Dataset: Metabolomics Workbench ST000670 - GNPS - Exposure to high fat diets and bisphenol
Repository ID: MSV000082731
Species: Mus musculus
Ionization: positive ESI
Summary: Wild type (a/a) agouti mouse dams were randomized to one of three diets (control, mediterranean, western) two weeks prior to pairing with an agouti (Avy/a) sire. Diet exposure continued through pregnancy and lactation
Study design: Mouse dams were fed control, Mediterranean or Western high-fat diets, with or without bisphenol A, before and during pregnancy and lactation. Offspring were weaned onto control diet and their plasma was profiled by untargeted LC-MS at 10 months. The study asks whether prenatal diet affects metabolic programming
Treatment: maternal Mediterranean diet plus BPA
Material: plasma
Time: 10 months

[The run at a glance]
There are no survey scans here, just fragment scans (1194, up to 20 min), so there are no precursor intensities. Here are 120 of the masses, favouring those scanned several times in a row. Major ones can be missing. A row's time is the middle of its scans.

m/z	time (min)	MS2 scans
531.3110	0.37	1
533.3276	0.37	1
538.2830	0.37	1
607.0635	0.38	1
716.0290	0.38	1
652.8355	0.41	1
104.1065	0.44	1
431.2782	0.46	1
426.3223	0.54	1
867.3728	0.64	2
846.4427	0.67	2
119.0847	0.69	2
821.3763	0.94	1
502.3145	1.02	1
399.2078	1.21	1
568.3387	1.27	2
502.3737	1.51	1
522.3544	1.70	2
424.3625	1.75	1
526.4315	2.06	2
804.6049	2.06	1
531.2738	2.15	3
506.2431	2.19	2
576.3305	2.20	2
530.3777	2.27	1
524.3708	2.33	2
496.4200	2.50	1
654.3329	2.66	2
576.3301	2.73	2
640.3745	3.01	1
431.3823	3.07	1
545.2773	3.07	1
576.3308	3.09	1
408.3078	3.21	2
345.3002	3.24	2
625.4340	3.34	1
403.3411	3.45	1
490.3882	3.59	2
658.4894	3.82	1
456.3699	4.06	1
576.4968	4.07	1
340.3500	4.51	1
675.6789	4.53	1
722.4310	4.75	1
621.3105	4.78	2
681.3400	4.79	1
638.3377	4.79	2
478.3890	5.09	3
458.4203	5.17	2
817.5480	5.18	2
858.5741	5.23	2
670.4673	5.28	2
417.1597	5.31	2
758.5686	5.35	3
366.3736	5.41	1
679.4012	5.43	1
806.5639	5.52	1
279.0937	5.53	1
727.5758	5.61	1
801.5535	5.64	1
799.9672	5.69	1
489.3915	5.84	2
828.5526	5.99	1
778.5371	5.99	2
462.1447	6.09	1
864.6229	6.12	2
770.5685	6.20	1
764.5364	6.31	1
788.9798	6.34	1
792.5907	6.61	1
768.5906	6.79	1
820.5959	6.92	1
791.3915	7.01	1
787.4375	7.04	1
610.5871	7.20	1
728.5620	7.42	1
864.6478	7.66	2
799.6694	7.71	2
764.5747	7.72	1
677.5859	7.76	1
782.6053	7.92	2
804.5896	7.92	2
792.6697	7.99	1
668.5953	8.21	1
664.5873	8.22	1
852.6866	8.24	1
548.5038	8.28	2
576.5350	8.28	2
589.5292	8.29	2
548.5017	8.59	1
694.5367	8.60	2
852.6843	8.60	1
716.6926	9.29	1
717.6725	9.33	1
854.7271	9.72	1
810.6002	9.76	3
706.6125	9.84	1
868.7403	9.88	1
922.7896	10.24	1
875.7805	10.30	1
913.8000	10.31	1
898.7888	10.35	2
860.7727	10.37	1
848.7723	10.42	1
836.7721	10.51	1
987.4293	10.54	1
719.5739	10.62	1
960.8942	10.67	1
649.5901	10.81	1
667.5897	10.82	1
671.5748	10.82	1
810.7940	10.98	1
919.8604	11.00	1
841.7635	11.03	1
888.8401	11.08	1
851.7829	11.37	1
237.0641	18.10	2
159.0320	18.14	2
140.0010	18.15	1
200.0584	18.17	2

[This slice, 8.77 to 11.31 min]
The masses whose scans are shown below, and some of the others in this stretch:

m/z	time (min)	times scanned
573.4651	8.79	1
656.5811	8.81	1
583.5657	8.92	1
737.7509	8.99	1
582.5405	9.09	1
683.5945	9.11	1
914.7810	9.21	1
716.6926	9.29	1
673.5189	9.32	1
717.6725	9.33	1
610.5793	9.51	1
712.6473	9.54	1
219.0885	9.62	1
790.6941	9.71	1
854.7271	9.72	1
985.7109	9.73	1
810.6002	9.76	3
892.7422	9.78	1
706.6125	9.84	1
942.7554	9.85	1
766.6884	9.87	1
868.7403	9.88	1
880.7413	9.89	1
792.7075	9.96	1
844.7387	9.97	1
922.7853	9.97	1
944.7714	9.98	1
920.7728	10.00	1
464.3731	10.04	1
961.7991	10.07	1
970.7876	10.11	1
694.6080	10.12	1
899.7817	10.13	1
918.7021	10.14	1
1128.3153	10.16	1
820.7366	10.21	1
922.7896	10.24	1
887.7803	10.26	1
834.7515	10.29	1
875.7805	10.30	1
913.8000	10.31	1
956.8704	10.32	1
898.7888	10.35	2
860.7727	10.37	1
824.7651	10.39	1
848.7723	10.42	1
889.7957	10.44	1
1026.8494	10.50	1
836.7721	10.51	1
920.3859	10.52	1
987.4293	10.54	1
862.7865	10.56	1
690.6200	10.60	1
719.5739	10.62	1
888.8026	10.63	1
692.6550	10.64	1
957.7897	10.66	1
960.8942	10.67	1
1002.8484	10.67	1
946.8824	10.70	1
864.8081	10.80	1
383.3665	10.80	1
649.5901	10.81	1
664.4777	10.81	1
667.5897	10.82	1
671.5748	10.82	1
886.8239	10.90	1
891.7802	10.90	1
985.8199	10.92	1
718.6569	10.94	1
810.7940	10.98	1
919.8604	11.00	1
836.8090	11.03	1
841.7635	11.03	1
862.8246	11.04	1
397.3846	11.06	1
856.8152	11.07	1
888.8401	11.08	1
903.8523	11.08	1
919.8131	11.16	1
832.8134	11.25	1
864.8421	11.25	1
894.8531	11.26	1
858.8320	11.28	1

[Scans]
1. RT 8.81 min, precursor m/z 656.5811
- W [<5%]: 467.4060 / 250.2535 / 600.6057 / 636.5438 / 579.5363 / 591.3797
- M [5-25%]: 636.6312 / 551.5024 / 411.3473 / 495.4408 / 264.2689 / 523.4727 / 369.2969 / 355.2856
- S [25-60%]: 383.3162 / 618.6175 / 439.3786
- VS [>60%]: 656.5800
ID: Assigned ions: 551.5024 C35H67O4+, 439.3786 C27H51O4+, 411.3473 C25H47O4+, 383.3162 C23H43O4+. Composition C39H78NO6+; not identified further. Estimated probability 0.97. Likely class: Glycerolipids.

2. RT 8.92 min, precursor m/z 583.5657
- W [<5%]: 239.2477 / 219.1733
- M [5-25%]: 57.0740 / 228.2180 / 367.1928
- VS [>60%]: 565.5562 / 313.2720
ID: Peaks explained: 565.5562 C37H73O3+, 313.2720 C19H37O3+. Composition C37H75O4+; not identified further. Estimated probability 1.00.

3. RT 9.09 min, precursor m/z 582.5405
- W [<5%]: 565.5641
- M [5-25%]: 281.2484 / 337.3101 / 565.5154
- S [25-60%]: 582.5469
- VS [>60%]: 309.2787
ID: Candidate ion formulas, none certain: C38H68N3O+, score 0.17.

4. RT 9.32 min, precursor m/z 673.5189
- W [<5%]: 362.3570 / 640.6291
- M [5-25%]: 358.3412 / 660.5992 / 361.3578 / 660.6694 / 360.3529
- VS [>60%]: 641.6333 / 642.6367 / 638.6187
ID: Likely inorganic or metal-containing ion. This scan alone may not settle the call. Estimated probability 0.71.

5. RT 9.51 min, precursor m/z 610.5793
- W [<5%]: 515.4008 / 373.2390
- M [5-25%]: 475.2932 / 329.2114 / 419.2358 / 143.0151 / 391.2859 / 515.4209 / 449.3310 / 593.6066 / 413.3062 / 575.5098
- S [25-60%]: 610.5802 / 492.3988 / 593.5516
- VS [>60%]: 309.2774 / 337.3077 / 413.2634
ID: Mass differences fit NH3 to 593.5516. Peaks explained: 593.5516 C38H73O4+, 337.3077 C22H41O2+, 309.2774 C20H37O2+. Tentative composition C38H76NO4+. Estimated probability 0.78.

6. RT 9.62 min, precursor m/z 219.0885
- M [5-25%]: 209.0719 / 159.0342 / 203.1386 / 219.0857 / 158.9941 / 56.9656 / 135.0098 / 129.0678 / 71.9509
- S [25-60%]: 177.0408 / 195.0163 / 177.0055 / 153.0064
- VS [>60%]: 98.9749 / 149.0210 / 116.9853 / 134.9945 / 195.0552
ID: Likely metal adduct ion. Estimated probability 0.55.

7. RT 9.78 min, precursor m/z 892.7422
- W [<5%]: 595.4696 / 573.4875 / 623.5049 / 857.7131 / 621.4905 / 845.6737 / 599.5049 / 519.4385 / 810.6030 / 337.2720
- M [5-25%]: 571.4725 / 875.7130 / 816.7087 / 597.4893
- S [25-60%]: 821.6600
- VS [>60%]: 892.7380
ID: Assigned product ions: 821.6600 C53H89O6+, 571.4725 C37H63O4+. Tentative composition C57H98NO6+.

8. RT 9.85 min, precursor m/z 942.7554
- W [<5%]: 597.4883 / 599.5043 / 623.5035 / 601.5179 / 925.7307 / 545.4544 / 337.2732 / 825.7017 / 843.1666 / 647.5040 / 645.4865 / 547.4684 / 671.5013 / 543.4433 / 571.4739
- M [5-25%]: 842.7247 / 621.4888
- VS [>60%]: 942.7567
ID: Peaks explained: 842.7247 C53H96NO6+, 621.4888 C41H65O4+, 599.5043 C39H67O4+, 597.4883 C39H65O4+. Composition C61H100NO6+; not identified further. Estimated probability 0.92. Likely class: Glycerolipids.

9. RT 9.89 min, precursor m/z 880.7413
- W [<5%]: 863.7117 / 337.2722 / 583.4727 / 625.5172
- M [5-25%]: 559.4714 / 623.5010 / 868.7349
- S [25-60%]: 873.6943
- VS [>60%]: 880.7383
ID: Assigned product ions: 863.7117 C56H95O6+, 623.5010 C41H67O4+, 559.4714 C36H63O4+, 337.2722 C21H37O3+. [M+NH4]+ of TG 53:7, C56H94O6 (rule-based lipid annotation). Only the total of carbons and double bonds is known.

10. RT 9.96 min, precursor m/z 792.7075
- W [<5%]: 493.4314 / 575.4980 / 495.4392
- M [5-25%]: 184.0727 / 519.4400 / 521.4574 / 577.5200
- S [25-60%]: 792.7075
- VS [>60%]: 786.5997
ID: Composition C49H94NO6+; not identified further. Some main peaks are unassigned, so the spectrum may be mixed.

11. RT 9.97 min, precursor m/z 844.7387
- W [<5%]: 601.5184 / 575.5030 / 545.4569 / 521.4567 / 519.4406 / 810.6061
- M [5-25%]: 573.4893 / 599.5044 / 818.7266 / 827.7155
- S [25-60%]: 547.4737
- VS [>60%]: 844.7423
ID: Fragments: 573.4893 C37H65O4+, 547.4737 C35H63O4+. Composition C53H98NO6+; not identified further. Estimated probability 1.00. Likely class: Glycerolipids.

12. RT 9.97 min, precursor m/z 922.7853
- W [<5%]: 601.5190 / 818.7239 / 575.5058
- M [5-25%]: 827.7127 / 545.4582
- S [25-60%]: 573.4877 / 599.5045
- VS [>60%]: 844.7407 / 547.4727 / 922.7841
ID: Assigned ions: 844.7407 C53H98NO6+, 573.4877 C37H65O4+, 547.4727 C35H63O4+. Composition C59H104NO6+; not identified further. Estimated probability 1.00. Likely class: Glycerolipids.

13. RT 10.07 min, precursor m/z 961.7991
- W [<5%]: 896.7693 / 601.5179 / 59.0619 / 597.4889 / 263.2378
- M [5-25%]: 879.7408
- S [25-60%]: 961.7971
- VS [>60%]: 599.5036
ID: Composition C61H105N2O6+; not identified further. This ion alone may not settle the call. Estimated probability 0.90.

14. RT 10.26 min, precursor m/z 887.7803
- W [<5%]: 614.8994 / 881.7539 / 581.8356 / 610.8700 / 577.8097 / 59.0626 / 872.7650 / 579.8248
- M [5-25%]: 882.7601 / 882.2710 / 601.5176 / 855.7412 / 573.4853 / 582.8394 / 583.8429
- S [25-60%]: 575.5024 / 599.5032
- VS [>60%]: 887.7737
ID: Composition C55H103N2O6+; not identified further. This ion alone may not settle the call. Estimated probability 0.97.

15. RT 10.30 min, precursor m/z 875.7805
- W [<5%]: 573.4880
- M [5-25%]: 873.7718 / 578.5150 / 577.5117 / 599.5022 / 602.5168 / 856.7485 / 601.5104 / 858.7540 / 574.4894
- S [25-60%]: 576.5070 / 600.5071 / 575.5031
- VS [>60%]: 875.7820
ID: Composition C54H103N2O6+; not identified further. This ion alone may not settle the call. Estimated probability 0.93.

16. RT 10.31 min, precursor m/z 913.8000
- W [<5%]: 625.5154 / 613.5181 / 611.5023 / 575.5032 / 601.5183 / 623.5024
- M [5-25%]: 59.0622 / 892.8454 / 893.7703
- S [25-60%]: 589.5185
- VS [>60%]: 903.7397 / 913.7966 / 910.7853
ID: Tentative composition C58H106NO6+. What was isolated is the M+1 isotope of that ion.

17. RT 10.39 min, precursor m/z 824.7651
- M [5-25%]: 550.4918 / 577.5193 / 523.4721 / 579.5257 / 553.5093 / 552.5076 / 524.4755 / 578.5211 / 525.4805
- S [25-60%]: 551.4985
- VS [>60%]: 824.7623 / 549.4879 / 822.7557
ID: Tentative composition C51H100NO6+.

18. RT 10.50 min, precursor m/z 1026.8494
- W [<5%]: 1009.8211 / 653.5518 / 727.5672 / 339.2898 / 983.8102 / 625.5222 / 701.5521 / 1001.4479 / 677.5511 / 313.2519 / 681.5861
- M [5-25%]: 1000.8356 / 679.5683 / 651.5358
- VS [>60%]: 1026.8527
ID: Assigned product ions: 1009.8211 C67H109O6+, 1000.8356 C65H110NO6+, 651.5358 C43H71O4+. Composition C67H112NO6+; not identified further. Estimated probability 1.00. Likely class: Glycerolipids.

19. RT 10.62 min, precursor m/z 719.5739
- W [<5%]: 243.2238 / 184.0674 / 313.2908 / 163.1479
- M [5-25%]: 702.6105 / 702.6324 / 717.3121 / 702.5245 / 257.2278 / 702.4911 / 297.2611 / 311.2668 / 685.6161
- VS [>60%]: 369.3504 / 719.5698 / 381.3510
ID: A weak lead: CE 22:6, C49H76O2, [M+Na]+. This ion alone may not settle the call. Estimated probability 0.70.

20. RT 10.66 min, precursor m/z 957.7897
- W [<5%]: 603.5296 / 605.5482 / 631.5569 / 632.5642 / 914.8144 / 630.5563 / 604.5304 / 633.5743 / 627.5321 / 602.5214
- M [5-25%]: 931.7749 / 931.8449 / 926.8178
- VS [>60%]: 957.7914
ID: Composition C61H106NaO6+; not identified further. This ion alone may not settle the call.

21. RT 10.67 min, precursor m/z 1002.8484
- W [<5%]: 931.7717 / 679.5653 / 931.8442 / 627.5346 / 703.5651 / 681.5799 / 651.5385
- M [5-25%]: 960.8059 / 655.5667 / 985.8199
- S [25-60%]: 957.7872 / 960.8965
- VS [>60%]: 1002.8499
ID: Fragment formulas: 960.8059 C62H106NO6+, 957.7872 C63H105O6+, 655.5667 C43H75O4+. Composition C65H112NO6+; not identified further. Estimated probability 0.91.

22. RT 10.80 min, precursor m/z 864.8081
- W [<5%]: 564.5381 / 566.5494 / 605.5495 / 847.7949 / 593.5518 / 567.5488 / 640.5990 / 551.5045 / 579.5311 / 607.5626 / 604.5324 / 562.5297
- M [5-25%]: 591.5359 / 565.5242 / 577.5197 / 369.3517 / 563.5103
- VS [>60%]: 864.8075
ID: Fragments: 591.5359 C38H71O4+, 577.5197 C37H69O4+. Composition C54H106NO6+; not identified further. Estimated probability 1.00. Likely class: Glycerolipids.

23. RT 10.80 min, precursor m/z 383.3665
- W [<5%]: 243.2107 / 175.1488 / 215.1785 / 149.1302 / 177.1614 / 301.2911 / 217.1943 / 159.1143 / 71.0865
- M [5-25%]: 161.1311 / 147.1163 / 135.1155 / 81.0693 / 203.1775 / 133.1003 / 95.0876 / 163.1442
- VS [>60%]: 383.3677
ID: Peaks explained: 161.1311 C12H17+, 147.1163 C11H15+, 135.1155 C10H15+, 81.0693 C6H9+. Composition C28H47+; not identified further. Estimated probability 1.00. Likely class: Steroids and steroid derivatives.

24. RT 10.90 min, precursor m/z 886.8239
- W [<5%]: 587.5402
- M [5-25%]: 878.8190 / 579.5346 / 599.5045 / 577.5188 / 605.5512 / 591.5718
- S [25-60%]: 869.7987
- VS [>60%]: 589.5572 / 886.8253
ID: Fragments: 869.7987 C57H105O5+, 589.5572 C39H73O3+, 579.5346 C37H71O4+, 577.5188 C37H69O4+. Tentative composition C57H108NO5+.

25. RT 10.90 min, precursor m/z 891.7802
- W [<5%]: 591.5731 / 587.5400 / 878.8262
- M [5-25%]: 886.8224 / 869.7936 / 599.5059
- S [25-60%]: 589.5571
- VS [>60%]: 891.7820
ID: Tentative composition C57H104NaO5+.

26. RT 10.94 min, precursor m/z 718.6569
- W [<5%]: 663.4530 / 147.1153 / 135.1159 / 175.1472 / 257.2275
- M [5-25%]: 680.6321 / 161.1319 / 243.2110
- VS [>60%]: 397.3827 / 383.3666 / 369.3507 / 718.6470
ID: Composition C49H84NO2+; not identified further. Estimated probability 0.95. Likely class: Steroids and steroid derivatives.

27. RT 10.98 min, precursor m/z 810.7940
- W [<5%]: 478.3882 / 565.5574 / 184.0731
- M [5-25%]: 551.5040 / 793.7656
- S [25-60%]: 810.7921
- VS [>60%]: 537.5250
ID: Peaks explained: 793.7656 C51H101O5+, 537.5250 C35H69O3+. Tentative composition C51H104NO5+.

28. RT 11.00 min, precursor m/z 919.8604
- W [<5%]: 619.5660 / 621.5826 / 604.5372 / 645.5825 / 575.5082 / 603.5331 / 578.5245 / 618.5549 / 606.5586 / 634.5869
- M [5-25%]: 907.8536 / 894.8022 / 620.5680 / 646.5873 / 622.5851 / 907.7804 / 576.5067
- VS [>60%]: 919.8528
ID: Tentative composition C58H112NO6+. What was isolated is the M+1 isotope of that ion.

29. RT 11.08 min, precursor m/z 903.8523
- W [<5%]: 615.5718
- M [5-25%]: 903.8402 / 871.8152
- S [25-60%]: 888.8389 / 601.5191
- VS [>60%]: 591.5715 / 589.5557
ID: Composition C57H111N2O5+; not identified further. This ion alone may not settle the call. Estimated probability 0.97.

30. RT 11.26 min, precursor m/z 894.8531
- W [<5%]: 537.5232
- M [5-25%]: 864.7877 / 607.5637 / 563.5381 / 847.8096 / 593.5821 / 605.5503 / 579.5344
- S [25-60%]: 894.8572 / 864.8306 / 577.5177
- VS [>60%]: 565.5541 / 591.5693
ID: Assigned product ions: 864.8306 C55H110NO5+, 847.8096 C55H107O5+, 607.5637 C39H75O4+, 591.5693 C39H75O3+, 565.5541 C37H73O3+, 563.5381 C37H71O3+. Composition C56H112NO6+; not identified further. Estimated probability 0.97. Likely class: Glycerolipids.

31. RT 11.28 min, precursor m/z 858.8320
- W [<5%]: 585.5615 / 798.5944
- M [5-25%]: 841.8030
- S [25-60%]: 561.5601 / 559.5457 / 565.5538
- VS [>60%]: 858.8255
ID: Mass differences fit NH3 to 841.8030. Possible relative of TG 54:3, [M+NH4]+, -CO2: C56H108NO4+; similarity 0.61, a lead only.

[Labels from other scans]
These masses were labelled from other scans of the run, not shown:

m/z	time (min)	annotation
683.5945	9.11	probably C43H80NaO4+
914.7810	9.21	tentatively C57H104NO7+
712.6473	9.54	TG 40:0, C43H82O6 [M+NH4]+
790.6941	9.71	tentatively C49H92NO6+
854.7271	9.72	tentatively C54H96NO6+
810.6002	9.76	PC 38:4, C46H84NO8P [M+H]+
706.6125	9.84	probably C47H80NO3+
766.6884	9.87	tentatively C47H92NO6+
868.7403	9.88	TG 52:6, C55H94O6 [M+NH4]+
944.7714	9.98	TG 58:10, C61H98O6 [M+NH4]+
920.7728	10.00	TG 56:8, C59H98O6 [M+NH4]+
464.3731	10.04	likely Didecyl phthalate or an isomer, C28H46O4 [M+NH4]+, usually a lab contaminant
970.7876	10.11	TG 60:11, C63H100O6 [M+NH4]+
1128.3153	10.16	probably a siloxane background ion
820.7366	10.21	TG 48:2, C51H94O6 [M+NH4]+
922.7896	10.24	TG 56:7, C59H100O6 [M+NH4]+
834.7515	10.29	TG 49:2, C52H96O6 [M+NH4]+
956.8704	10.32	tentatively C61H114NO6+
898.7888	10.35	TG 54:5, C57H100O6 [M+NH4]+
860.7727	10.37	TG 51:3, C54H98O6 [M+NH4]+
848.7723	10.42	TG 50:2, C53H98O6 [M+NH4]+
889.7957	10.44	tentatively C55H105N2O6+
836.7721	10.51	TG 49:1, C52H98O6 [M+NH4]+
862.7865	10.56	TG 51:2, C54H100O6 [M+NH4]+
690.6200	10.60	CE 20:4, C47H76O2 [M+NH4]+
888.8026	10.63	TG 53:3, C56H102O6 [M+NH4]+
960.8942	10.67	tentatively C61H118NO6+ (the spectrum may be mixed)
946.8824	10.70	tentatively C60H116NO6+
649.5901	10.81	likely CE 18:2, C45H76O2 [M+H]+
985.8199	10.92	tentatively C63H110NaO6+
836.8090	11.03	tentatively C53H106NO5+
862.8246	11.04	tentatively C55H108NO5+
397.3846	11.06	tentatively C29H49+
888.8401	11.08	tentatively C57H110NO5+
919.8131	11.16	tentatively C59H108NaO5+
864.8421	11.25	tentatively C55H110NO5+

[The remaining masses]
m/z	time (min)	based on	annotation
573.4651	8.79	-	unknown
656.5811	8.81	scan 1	C39H78NO6+
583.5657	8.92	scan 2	C37H75O4+
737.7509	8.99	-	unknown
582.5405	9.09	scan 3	unknown
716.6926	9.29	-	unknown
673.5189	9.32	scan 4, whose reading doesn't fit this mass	unknown
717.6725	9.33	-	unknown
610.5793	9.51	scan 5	tentatively C38H76NO4+
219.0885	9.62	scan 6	probably a metal adduct ion
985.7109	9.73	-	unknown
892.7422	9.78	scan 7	tentatively C57H98NO6+
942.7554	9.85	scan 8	C61H100NO6+
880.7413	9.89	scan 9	TG 53:7, C56H94O6 [M+NH4]+
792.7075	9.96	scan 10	probably C49H94NO6+ (the spectrum may be mixed)
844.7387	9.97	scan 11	C53H98NO6+
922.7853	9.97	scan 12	C59H104NO6+
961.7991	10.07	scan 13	probably C61H105N2O6+
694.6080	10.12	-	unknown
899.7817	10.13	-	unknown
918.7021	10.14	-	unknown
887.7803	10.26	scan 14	probably C55H103N2O6+
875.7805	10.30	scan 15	probably C54H103N2O6+
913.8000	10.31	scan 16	perhaps an isotope peak of C58H106NO6+
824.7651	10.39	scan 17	perhaps an isotope peak of C51H100NO6+
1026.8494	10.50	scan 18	C67H112NO6+
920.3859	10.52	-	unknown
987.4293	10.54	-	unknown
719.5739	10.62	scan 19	tentatively CE 22:6, C49H76O2 [M+Na]+
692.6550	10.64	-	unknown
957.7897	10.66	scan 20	probably C61H106NaO6+
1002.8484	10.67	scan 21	C65H112NO6+
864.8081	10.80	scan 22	C54H106NO6+
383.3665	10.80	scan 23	C28H47+
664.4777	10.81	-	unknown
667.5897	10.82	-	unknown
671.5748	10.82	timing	probably [M+Na]+ of the molecule that gives 649.5901 (likely CE 18:2)
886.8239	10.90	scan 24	tentatively C57H108NO5+
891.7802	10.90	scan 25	tentatively C57H104NaO5+
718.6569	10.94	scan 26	C49H84NO2+
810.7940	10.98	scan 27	tentatively C51H104NO5+
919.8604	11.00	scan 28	perhaps an isotope peak of C58H112NO6+
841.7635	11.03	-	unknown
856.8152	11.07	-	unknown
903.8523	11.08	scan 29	probably C57H111N2O5+
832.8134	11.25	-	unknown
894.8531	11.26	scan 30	C56H112NO6+
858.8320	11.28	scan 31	unknown

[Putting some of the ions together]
- At 10.81 min, 2 masses probably come from one molecule, likely CE 18:2 (C45H76O2): 649.5901 [M+H]+ and 671.5748 [M+Na]+.